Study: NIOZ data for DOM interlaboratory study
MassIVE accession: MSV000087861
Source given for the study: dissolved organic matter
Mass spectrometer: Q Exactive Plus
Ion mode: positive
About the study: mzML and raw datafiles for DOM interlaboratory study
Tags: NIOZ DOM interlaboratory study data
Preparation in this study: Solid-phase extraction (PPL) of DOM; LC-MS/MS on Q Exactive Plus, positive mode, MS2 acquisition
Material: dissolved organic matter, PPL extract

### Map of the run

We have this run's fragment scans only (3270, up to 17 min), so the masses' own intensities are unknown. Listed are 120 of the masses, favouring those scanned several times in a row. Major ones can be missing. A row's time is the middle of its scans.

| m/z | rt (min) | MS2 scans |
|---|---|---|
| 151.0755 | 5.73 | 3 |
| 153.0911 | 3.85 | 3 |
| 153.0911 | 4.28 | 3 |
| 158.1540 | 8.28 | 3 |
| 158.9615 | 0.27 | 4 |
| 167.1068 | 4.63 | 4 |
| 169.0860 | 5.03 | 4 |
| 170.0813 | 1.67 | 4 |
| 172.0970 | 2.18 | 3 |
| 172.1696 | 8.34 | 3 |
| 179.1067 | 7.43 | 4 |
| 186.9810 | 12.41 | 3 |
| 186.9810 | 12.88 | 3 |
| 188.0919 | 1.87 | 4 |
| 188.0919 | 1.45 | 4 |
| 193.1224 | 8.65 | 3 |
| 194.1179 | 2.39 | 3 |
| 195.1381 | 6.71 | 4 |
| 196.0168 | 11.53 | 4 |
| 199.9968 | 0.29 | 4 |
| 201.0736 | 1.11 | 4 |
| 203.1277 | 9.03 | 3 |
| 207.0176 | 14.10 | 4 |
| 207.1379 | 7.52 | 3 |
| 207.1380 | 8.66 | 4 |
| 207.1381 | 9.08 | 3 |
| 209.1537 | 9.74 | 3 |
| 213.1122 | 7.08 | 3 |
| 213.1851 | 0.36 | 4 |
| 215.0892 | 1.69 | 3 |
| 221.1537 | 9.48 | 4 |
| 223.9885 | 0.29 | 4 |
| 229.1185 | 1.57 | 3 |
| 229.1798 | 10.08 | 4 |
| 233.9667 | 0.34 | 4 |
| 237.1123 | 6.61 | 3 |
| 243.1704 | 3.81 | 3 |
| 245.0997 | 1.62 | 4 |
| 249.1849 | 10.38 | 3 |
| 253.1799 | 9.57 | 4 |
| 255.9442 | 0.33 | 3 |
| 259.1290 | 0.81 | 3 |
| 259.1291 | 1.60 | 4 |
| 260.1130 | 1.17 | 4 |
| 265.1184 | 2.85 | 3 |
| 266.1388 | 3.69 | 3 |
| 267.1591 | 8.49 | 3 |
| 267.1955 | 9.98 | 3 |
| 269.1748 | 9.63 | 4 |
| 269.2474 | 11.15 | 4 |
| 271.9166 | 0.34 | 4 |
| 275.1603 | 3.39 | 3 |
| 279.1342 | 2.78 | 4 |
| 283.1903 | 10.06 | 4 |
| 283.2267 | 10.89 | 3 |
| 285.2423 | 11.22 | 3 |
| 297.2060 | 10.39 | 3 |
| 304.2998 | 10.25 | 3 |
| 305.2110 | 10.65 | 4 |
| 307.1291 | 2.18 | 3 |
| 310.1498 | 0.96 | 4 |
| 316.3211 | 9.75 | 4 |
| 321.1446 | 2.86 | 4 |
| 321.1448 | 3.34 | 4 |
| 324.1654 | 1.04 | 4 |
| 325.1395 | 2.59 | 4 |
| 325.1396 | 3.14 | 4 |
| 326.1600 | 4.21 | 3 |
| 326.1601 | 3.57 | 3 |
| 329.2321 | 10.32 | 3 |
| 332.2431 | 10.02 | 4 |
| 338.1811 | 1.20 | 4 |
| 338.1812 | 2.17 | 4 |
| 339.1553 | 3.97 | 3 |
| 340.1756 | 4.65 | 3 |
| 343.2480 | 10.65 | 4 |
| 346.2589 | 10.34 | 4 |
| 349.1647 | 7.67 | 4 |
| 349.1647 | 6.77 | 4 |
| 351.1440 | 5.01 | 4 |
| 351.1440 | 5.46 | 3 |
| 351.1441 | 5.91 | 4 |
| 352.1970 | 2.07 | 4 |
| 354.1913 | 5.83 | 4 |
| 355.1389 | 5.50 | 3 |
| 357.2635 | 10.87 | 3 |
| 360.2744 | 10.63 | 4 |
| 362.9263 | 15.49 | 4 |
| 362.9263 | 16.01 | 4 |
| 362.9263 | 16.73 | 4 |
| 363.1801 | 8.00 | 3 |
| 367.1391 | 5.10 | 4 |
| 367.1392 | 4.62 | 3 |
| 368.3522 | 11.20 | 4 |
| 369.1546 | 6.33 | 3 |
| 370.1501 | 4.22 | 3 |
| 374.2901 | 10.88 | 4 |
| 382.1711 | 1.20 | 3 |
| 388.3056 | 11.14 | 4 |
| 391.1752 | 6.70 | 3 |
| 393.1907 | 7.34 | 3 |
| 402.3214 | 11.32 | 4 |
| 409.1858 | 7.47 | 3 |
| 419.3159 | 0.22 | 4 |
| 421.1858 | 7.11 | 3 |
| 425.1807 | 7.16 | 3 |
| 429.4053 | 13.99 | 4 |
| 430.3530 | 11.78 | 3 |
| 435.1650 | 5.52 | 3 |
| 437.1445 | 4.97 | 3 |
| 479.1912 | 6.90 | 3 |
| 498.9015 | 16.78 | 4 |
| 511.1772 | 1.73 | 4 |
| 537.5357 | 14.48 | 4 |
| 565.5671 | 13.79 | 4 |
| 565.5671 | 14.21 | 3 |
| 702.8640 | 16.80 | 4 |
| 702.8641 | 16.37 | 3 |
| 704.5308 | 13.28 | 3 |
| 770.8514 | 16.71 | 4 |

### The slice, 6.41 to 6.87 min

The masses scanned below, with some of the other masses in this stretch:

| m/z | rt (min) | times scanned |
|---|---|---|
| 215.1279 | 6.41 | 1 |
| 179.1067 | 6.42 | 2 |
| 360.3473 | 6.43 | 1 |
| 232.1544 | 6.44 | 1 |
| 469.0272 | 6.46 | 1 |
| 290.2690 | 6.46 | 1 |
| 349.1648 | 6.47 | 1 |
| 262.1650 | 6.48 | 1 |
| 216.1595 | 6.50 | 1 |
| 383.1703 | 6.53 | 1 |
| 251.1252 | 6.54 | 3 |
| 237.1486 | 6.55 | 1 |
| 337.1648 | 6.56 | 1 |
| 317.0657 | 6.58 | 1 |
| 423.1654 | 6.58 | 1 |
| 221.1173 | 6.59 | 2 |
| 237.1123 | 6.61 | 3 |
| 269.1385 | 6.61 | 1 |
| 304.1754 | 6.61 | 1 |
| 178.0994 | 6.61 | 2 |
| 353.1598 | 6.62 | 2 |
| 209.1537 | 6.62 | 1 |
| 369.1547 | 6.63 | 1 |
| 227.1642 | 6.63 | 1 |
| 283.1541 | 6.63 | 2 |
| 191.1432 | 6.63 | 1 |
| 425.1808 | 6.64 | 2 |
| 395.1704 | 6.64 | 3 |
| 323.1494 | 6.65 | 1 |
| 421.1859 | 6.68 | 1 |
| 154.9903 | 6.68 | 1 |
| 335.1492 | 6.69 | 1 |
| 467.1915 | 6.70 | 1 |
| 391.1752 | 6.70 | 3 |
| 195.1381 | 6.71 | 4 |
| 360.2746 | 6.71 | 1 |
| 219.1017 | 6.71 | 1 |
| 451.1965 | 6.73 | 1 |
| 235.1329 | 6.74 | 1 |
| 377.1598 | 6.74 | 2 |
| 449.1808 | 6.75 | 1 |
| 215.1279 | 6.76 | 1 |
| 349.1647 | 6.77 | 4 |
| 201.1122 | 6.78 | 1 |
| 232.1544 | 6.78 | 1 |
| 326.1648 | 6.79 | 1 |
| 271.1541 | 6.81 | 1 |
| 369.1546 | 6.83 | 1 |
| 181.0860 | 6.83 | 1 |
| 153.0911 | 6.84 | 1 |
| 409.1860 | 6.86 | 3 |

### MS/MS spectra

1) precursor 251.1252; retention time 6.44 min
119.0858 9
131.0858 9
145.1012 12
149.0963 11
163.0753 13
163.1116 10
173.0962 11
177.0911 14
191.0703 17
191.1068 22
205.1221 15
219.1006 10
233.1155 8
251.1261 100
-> C12H20NaO4+; most likely C12H20O4 as [M+Na]+. No structure assigned. A better scan would help confirm this. (p = 0.84).
Peaks: 119.0858 C9H11+ | 131.0858 C10H11+ | 145.1012 C11H13+ | 149.0963 C10H13O+ | 163.0753 C10H11O2+ | 163.1116 C11H15O+ | 173.0962 C12H13O+ | 177.0911 C11H13O2+ | 191.1068 C12H15O2+ | 219.1006 C11H16NaO3+ loss of CH4O | 233.1155 C12H18NaO3+ loss of H2O | 251.1261 C12H20NaO4+ (precursor)

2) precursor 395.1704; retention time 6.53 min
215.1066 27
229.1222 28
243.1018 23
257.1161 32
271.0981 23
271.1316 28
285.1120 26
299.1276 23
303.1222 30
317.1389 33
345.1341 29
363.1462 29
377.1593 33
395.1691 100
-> C20H27O8+; most likely C20H26O8 as [M+H]+. No structure assigned. (p = 0.96).
Peaks: 215.1066 C14H15O2+ loss of C6H12O6 | 229.1222 C15H17O2+ loss of C5H10O6 | 243.1018 C15H15O3+ loss of C5H12O5 | 285.1120 C17H17O4+ | 317.1389 C18H21O5+ loss of C2H6O3 | 345.1341 C19H21O6+ | 395.1691 C20H27O8+ (precursor)

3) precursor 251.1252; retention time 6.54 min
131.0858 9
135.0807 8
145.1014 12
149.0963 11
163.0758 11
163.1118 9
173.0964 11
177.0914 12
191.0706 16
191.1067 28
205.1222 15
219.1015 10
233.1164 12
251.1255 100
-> C12H20NaO4+; most likely C12H20O4 as [M+Na]+. No structure assigned. (p = 0.87).
Peaks: 131.0858 C10H11+ | 135.0807 C9H11O+ | 145.1014 C11H13+ | 149.0963 C10H13O+ | 163.0758 C10H11O2+ | 163.1118 C11H15O+ | 173.0964 C12H13O+ | 177.0914 C11H13O2+ | 191.1067 C12H15O2+ | 233.1164 C12H18NaO3+ loss of H2O | 251.1255 C12H20NaO4+ (precursor)

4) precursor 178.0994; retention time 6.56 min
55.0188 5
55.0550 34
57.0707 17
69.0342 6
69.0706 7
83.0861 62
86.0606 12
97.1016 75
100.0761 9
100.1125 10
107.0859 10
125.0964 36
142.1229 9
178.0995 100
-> C8H17ClNO+; most likely C8H16ClNO as [M+H]+. No structure assigned. (p = 0.89).
Structure candidates for C8H16ClNO [M+H]+, most likely first: 8-chlorooctanamide, NC(=O)CCCCCCCCl 0.34 | 3-chlorooctanamide, CCCCCC(Cl)CC(N)=O 0.06 | none of these 0.60
Peaks: 55.0188 C3H3O+ | 55.0550 C4H7+ loss of C4H10ClNO | 57.0707 C4H9+ loss of C4H8ClNO | 69.0342 C4H5O+ | 69.0706 C5H9+ loss of C3H8ClNO | 83.0861 C6H11+ loss of C2H6ClNO | 86.0606 C4H8NO+ loss of C4H9Cl | 97.1016 C7H13+ loss of CH4ClNO | 100.0761 C5H10NO+ loss of C3H7Cl | 100.1125 C6H14N+ loss of C2H3ClO | 142.1229 C8H16NO+ loss of HCl | 178.0995 C8H17ClNO+ (precursor)

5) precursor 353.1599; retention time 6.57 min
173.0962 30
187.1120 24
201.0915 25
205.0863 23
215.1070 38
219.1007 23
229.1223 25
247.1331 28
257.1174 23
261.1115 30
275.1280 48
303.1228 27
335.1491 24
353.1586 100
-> C18H25O7+; most likely C18H24O7 as [M+H]+. No structure assigned. (p = 0.86).
Peaks: 173.0962 C12H13O+ loss of C6H12O6 | 187.1120 C13H15O+ loss of C5H10O6 | 201.0915 C13H13O2+ loss of C5H12O5 | 205.0863 C12H13O3+ loss of C6H12O4 | 215.1070 C14H15O2+ loss of C4H10O5 | 229.1223 C15H17O2+ loss of C3H8O5 | 247.1331 C15H19O3+ loss of C3H6O4 | 257.1174 C16H17O3+ | 275.1280 C16H19O4+ loss of C2H6O3 | 303.1228 C17H19O5+ | 335.1491 C18H23O6+ loss of H2O | 353.1586 C18H25O7+ (precursor)

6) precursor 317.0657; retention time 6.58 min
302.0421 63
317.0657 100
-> The ion is C16H13O7+. (p = 1.00). Likely class: Flavonoids.
Peaks: 302.0421 C15H10O7+• | 317.0657 C16H13O7+ (precursor)

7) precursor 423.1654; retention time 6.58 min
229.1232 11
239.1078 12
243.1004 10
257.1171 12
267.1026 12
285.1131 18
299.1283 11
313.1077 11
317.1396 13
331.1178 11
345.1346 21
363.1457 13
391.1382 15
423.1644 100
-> C21H27O9+; most likely C21H26O9 as [M+H]+. No structure assigned. (p = 0.83).
Peaks: 229.1232 C15H17O2+ loss of C6H10O7 | 239.1078 C16H15O2+ loss of C5H12O7 | 257.1171 C16H17O3+ loss of C5H10O6 | 285.1131 C17H17O4+ loss of C4H10O5 | 299.1283 C18H19O4+ loss of C3H8O5 | 313.1077 C18H17O5+ | 317.1396 C18H21O5+ loss of C3H6O4 | 331.1178 C18H19O6+ loss of C3H8O3 | 345.1346 C19H21O6+ loss of C2H6O3 | 363.1457 C19H23O7+ loss of C2H4O2 | 423.1644 C21H27O9+ (precursor)

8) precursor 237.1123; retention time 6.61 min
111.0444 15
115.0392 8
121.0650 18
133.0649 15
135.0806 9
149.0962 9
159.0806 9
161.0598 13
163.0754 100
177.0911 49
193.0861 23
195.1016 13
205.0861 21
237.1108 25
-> The ion is C13H17O4+. (p = 1.00).
Peaks: 111.0444 C6H7O2+ loss of C7H10O2 | 115.0392 C5H7O3+ loss of C8H10O | 121.0650 C8H9O+ loss of C5H8O3 | 133.0649 C9H9O+ loss of C4H8O3 | 135.0806 C9H11O+ loss of C4H6O3 | 149.0962 C10H13O+ loss of C3H4O3 | 159.0806 C11H11O+ loss of C2H6O3 | 161.0598 C10H9O2+ loss of C3H8O2 | 163.0754 C10H11O2+ loss of C3H6O2 | 177.0911 C11H13O2+ loss of C2H4O2 | 193.0861 C11H13O3+ loss of C2H4O | 195.1016 C11H15O3+ loss of C2H2O | 205.0861 C12H13O3+ loss of CH4O | 237.1108 C13H17O4+ (precursor)

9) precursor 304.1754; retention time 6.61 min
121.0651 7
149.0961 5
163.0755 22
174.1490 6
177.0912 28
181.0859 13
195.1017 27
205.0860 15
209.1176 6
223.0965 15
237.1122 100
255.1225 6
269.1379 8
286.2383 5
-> C14H26NO6+; most likely C14H22O6 as [M+NH4]+. No structure assigned. (p = 0.98).
Peaks: 121.0651 C8H9O+ | 149.0961 C10H13O+ | 163.0755 C10H11O2+ | 174.1490 C9H20NO2+ loss of C5H6O4 | 177.0912 C11H13O2+ | 195.1017 C11H15O3+ | 205.0860 C12H13O3+ | 209.1176 C12H17O3+ | 223.0965 C12H15O4+ | 237.1122 C13H17O4+ | 255.1225 C13H19O5+

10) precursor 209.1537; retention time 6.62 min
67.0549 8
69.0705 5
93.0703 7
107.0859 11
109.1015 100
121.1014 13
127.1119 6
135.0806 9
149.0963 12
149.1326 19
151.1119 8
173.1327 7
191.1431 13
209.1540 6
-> The ion is C13H21O2+. (p = 1.00).
Peaks: 67.0549 C5H7+ loss of C8H14O2 | 69.0705 C5H9+ loss of C8H12O2 | 93.0703 C7H9+ loss of C6H12O2 | 107.0859 C8H11+ loss of C5H10O2 | 109.1015 C8H13+ loss of C5H8O2 | 121.1014 C9H13+ loss of C4H8O2 | 127.1119 C8H15O+ loss of C5H6O | 135.0806 C9H11O+ loss of C4H10O | 149.0963 C10H13O+ loss of C3H8O | 149.1326 C11H17+ loss of C2H4O2 | 151.1119 C10H15O+ loss of C3H6O | 173.1327 C13H17+ loss of 2 H2O | 191.1431 C13H19O+ loss of H2O | 209.1540 C13H21O2+ (precursor)

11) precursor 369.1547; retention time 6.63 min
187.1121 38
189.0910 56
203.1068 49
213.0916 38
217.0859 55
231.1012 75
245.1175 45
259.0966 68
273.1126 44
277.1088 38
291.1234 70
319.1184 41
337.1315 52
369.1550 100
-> C18H25O8+; most likely C18H24O8 as [M+H]+. No structure assigned. (p = 0.87).
Peaks: 187.1121 C13H15O+ loss of C5H10O7 | 189.0910 C12H13O2+ loss of C6H12O6 | 203.1068 C13H15O2+ loss of C5H10O6 | 217.0859 C13H13O3+ loss of C5H12O5 | 245.1175 C15H17O3+ loss of C3H8O5 | 259.0966 C15H15O4+ | 273.1126 C16H17O4+ | 277.1088 C15H17O5+ loss of C3H8O3 | 291.1234 C16H19O5+ loss of C2H6O3 | 319.1184 C17H19O6+ | 369.1550 C18H25O8+ (precursor)

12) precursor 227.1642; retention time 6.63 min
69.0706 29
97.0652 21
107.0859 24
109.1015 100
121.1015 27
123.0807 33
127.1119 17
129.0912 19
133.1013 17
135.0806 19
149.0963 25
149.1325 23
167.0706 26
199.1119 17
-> C13H23O3+; most likely C13H22O3 as [M+H]+. No structure assigned. (p = 0.92).
Peaks: 69.0706 C5H9+ loss of C8H14O3 | 97.0652 C6H9O+ loss of C7H14O2 | 107.0859 C8H11+ loss of C5H12O3 | 109.1015 C8H13+ loss of C5H10O3 | 121.1015 C9H13+ loss of C4H10O3 | 123.0807 C8H11O+ loss of C5H12O2 | 127.1119 C8H15O+ loss of C5H8O2 | 129.0912 C7H13O2+ loss of C6H10O | 133.1013 C10H13+ | 149.0963 C10H13O+ | 149.1325 C11H17+ loss of C2H6O3

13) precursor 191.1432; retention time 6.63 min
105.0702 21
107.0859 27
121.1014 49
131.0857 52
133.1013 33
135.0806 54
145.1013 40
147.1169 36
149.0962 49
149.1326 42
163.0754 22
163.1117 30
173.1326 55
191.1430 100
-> Comes out with scan 12, and together they fit one molecule, C13H22O3, as [M+H]+ there and [M+H-2H2O]+ here. The ion is then C13H19O+.
Peaks: 105.0702 C8H9+ loss of C5H10O | 107.0859 C8H11+ loss of C5H8O | 121.1014 C9H13+ loss of C4H6O | 131.0857 C10H11+ loss of C3H8O | 133.1013 C10H13+ loss of C3H6O | 135.0806 C9H11O+ loss of C4H8 | 145.1013 C11H13+ loss of C2H6O | 147.1169 C11H15+ loss of C2H4O | 149.0962 C10H13O+ loss of C3H6 | 149.1326 C11H17+ loss of C2H2O | 163.1117 C11H15O+ loss of C2H4 | 173.1326 C13H17+ loss of H2O | 191.1430 C13H19O+ (precursor)

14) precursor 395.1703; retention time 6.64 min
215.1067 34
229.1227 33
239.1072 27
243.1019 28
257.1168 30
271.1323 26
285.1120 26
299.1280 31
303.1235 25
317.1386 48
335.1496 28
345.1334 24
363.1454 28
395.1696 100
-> C20H27O8+; most likely C20H26O8 as [M+H]+. No structure assigned. (p = 0.96).
Peaks: 215.1067 C14H15O2+ loss of C6H12O6 | 229.1227 C15H17O2+ loss of C5H10O6 | 243.1019 C15H15O3+ loss of C5H12O5 | 299.1280 C18H19O4+ | 303.1235 C17H19O5+ loss of C3H8O3 | 317.1386 C18H21O5+ loss of C2H6O3 | 335.1496 C18H23O6+ loss of C2H4O2 | 345.1334 C19H21O6+ | 363.1454 C19H23O7+ loss of CH4O | 395.1696 C20H27O8+ (precursor)

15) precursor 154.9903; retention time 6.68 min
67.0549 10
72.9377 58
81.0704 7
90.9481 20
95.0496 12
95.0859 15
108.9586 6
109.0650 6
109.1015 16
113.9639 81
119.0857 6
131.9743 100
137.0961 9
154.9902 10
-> Reads as inorganic or metal-containing ion. (p = 0.80)

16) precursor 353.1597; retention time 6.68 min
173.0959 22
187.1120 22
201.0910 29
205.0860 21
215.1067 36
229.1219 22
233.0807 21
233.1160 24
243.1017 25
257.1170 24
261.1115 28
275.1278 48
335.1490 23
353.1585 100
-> C18H25O7+; most likely C18H24O7 as [M+H]+. No structure assigned. (p = 0.86).
Peaks: 173.0959 C12H13O+ loss of C6H12O6 | 187.1120 C13H15O+ loss of C5H10O6 | 201.0910 C13H13O2+ loss of C5H12O5 | 205.0860 C12H13O3+ loss of C6H12O4 | 215.1067 C14H15O2+ loss of C4H10O5 | 233.0807 C13H13O4+ loss of C5H12O3 | 243.1017 C15H15O3+ | 257.1170 C16H17O3+ | 275.1278 C16H19O4+ loss of C2H6O3 | 335.1490 C18H23O6+ loss of H2O | 353.1585 C18H25O7+ (precursor)

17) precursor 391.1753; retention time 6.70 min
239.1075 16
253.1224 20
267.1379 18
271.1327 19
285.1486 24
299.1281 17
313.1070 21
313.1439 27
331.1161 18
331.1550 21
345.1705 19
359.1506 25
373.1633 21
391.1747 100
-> C21H27O7+; most likely C21H26O7 as [M+H]+. No structure assigned. (p = 0.87).
Peaks: 239.1075 C16H15O2+ loss of C5H12O5 | 253.1224 C17H17O2+ loss of C4H10O5 | 267.1379 C18H19O2+ loss of C3H8O5 | 271.1327 C17H19O3+ loss of C4H8O4 | 285.1486 C18H21O3+ loss of C3H6O4 | 299.1281 C18H19O4+ loss of C3H8O3 | 313.1070 C18H17O5+ | 313.1439 C19H21O4+ loss of C2H6O3 | 331.1550 C19H23O5+ loss of C2H4O2 | 345.1705 C20H25O5+ loss of CH2O2 | 359.1506 C20H23O6+ loss of CH4O | 391.1747 C21H27O7+ (precursor)

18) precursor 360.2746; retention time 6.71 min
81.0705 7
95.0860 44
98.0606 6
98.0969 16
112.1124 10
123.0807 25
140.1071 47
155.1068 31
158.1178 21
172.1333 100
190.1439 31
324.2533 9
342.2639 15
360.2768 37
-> C19H38NO5+; most likely C19H37NO5 as [M+H]+. No structure assigned. (p = 0.97).
Peaks: 81.0705 C6H9+ | 95.0860 C7H11+ | 98.0606 C5H8NO+ | 98.0969 C6H12N+ | 112.1124 C7H14N+ | 123.0807 C8H11O+ | 140.1071 C8H14NO+ | 155.1068 C9H15O2+ | 158.1178 C8H16NO2+ | 172.1333 C9H18NO2+ loss of C10H20O3 | 190.1439 C9H20NO3+ loss of C10H18O2 | 324.2533 C19H34NO3+ loss of 2 H2O | 342.2639 C19H36NO4+ loss of H2O | 360.2768 C19H38NO5+ (precursor)

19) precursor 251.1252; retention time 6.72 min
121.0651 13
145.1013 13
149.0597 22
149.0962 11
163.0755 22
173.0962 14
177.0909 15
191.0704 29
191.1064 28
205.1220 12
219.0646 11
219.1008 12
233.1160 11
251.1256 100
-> Tentative composition C12H20NaO4+. (p = 0.58).
Peaks: 121.0651 C8H9O+ | 145.1013 C11H13+ | 149.0597 C9H9O2+ | 149.0962 C10H13O+ | 163.0755 C10H11O2+ | 173.0962 C12H13O+ | 177.0909 C11H13O2+ | 191.1064 C12H15O2+ | 219.1008 C11H16NaO3+ loss of CH4O | 233.1160 C12H18NaO3+ loss of H2O | 251.1256 C12H20NaO4+ (precursor)

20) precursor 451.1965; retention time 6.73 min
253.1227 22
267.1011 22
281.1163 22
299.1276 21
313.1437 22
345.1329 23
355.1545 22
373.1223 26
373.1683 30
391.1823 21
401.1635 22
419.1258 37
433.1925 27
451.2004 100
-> The ion is C23H31O9+.

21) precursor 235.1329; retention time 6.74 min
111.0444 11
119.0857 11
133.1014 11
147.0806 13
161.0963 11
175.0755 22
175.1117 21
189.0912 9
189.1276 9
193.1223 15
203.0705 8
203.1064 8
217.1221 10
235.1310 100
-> Neutral losses: H2O to 217.1221, C2H2O to 193.1223, CH2O2 to 189.1276, C2H4O2 to 175.1117. By mass alone: 161.0963 C11H13O+, 147.0806 C10H11O+, 133.1014 C10H13+, 119.0857 C9H11+, 111.0444 C6H7O2+. Formula: undetermined. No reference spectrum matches.

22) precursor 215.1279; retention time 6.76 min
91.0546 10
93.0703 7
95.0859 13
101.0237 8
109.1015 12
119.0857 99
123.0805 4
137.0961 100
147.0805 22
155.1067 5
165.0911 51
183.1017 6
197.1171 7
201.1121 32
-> The ion is C11H19O4+. (p = 1.00).
Peaks: 91.0546 C7H7+ | 93.0703 C7H9+ loss of C4H10O4 | 95.0859 C7H11+ loss of C4H8O4 | 101.0237 C4H5O3+ loss of C7H14O | 109.1015 C8H13+ loss of C3H6O4 | 119.0857 C9H11+ | 137.0961 C9H13O+ loss of C2H6O3 | 147.0805 C10H11O+ | 155.1067 C9H15O2+ loss of C2H4O2 | 165.0911 C10H13O2+ | 183.1017 C10H15O3+ loss of CH4O | 197.1171 C11H17O3+ loss of H2O | 201.1121 C10H17O4+ loss of CH2

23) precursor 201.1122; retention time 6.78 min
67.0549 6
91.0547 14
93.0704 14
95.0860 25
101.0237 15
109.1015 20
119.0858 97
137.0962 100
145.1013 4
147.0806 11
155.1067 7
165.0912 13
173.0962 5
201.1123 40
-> The ion is C10H17O4+. (p = 1.00).
Peaks: 67.0549 C5H7+ loss of C5H10O4 | 91.0547 C7H7+ | 93.0704 C7H9+ loss of C3H8O4 | 95.0860 C7H11+ loss of C3H6O4 | 101.0237 C4H5O3+ loss of C6H12O | 109.1015 C8H13+ loss of C2H4O4 | 119.0858 C9H11+ | 137.0962 C9H13O+ loss of CH2O2 + H2O | 147.0806 C10H11O+ loss of 3 H2O | 155.1067 C9H15O2+ loss of CH2O2 | 165.0912 C10H13O2+ loss of 2 H2O | 201.1123 C10H17O4+ (precursor)

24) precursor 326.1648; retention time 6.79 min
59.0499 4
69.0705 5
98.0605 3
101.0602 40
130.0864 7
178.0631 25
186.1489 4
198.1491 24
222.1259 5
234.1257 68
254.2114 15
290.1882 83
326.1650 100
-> Neutral losses: HCl to 290.1882. By mass alone: 130.0864 C6H12NO2+, 101.0602 C5H9O2+, 69.0705 C5H9+. Formula: undetermined. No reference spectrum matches.

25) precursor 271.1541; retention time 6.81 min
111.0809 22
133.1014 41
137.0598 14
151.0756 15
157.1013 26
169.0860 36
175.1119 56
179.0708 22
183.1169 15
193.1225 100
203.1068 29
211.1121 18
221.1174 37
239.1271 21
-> C14H23O5+; most likely C14H22O5 as [M+H]+. No structure assigned. (p = 0.95).
Peaks: 111.0809 C7H11O+ loss of C7H12O4 | 133.1014 C10H13+ loss of C4H10O5 | 137.0598 C8H9O2+ loss of C6H14O3 | 151.0756 C9H11O2+ loss of C5H12O3 | 157.1013 C12H13+ | 169.0860 C9H13O3+ loss of C5H10O2 | 175.1119 C12H15O+ | 193.1225 C12H17O2+ loss of C2H6O3 | 203.1068 C13H15O2+ | 221.1174 C13H17O3+

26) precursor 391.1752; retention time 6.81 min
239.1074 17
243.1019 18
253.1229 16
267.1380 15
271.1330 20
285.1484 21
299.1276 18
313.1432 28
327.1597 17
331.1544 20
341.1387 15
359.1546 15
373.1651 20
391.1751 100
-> C21H27O7+; most likely C21H26O7 as [M+H]+. No structure assigned. (p = 0.87).
Peaks: 239.1074 C16H15O2+ loss of C5H12O5 | 243.1019 C15H15O3+ loss of C6H12O4 | 253.1229 C17H17O2+ loss of C4H10O5 | 267.1380 C18H19O2+ loss of C3H8O5 | 271.1330 C17H19O3+ loss of C4H8O4 | 285.1484 C18H21O3+ loss of C3H6O4 | 327.1597 C20H23O4+ loss of CH2O2 + H2O | 331.1544 C19H23O5+ loss of C2H4O2 | 341.1387 C20H21O5+ | 373.1651 C21H25O6+ loss of H2O | 391.1751 C21H27O7+ (precursor)

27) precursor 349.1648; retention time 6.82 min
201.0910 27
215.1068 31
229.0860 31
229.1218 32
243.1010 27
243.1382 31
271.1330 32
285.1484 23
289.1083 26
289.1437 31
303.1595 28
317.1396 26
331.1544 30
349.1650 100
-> C19H25O6+; most likely C19H24O6 as [M+H]+. No structure assigned. (p = 0.83).
Peaks: 201.0910 C13H13O2+ loss of C6H12O4 | 215.1068 C14H15O2+ loss of C5H10O4 | 229.0860 C14H13O3+ loss of C5H12O3 | 243.1382 C16H19O2+ loss of C3H6O4 | 271.1330 C17H19O3+ loss of C2H6O3 | 285.1484 C18H21O3+ loss of CH2O2 + H2O | 289.1083 C16H17O5+ loss of C3H8O | 289.1437 C17H21O4+ loss of C2H4O2 | 303.1595 C18H23O4+ loss of CH2O2 | 317.1396 C18H21O5+ loss of CH4O | 331.1544 C19H23O5+ loss of H2O | 349.1650 C19H25O6+ (precursor)

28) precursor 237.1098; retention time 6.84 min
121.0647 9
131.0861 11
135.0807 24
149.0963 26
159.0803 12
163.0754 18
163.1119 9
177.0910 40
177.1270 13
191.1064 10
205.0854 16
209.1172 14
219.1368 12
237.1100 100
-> C11H18NaO4+; most likely C11H18O4 as [M+Na]+. No structure assigned. This ion alone may not settle the call. (p = 0.91).
Peaks: 121.0647 C8H9O+ | 131.0861 C10H11+ | 135.0807 C9H11O+ | 149.0963 C10H13O+ | 159.0803 C11H11O+ | 163.0754 C10H11O2+ | 163.1119 C11H15O+ | 177.0910 C11H13O2+ | 237.1100 C11H18NaO4+ (precursor)

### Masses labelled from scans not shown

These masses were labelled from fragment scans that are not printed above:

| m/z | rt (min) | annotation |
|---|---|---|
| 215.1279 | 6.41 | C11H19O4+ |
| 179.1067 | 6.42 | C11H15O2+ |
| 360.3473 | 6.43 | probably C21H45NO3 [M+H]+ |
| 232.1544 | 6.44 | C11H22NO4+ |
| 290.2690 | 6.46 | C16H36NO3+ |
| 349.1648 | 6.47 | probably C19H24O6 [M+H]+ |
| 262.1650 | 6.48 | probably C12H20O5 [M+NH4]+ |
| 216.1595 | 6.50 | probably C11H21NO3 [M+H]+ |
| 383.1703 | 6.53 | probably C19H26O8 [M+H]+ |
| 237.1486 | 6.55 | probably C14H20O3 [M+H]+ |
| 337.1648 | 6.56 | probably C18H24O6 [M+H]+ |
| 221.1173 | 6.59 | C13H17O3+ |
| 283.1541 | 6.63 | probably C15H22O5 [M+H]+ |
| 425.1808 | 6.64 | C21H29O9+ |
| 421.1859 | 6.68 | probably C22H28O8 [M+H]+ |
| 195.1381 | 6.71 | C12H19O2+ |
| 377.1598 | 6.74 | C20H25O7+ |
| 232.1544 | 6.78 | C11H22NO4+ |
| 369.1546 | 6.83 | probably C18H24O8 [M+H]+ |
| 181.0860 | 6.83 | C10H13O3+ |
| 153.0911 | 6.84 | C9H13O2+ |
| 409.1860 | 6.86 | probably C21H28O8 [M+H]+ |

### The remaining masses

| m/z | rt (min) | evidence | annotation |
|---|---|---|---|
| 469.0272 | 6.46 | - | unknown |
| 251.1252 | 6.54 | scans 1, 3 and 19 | probably C12H20O4 [M+Na]+ |
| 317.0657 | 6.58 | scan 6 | C16H13O7+ |
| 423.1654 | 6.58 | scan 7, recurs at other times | probably C21H26O9 [M+H]+ (perhaps background, or a peak's tail) |
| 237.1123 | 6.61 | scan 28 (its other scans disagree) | probably C11H18O4 [M+Na]+ |
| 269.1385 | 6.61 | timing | probably [M+H-H2O]+ of the molecule that gives 304.1754 (C14H22O6) |
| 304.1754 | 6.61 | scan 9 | probably C14H22O6 [M+NH4]+ |
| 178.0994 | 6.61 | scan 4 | probably C8H16ClNO [M+H]+ |
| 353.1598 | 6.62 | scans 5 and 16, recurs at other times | probably C18H24O7 [M+H]+ (perhaps background, or a peak's tail) |
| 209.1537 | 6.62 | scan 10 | C13H21O2+ |
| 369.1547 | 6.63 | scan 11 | probably C18H24O8 [M+H]+ |
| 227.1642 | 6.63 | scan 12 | probably C13H22O3 [M+H]+ |
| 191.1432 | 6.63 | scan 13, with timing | probably [M+H-2H2O]+ of the molecule that gives 227.1642 (C13H22O3) |
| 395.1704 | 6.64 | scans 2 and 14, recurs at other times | probably C20H26O8 [M+H]+ (perhaps background, or a peak's tail) |
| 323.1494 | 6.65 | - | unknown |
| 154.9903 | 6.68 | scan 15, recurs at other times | probably an inorganic or metal-containing ion (perhaps background, or a peak's tail) |
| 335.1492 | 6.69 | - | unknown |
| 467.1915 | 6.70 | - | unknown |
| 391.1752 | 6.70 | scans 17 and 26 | probably C21H26O7 [M+H]+ |
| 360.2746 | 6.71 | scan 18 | probably C19H37NO5 [M+H]+ |
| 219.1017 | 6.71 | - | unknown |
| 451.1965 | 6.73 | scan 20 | probably C23H31O9+ |
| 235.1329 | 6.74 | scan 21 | unknown |
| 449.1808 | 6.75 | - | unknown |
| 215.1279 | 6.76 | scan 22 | C11H19O4+ |
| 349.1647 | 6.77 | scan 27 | probably C19H24O6 [M+H]+ |
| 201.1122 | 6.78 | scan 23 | C10H17O4+ |
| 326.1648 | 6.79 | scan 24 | unknown |
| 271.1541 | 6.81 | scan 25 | probably C14H22O5 [M+H]+ |

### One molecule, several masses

- At 6.61 min, 2 masses probably come from one molecule, C14H22O6: 304.1754 [M+NH4]+ and 269.1385 [M+H-H2O]+.
- At 6.63 min, 2 masses probably come from one molecule, C13H22O3: 227.1642 [M+H]+ and 191.1432 [M+H-2H2O]+.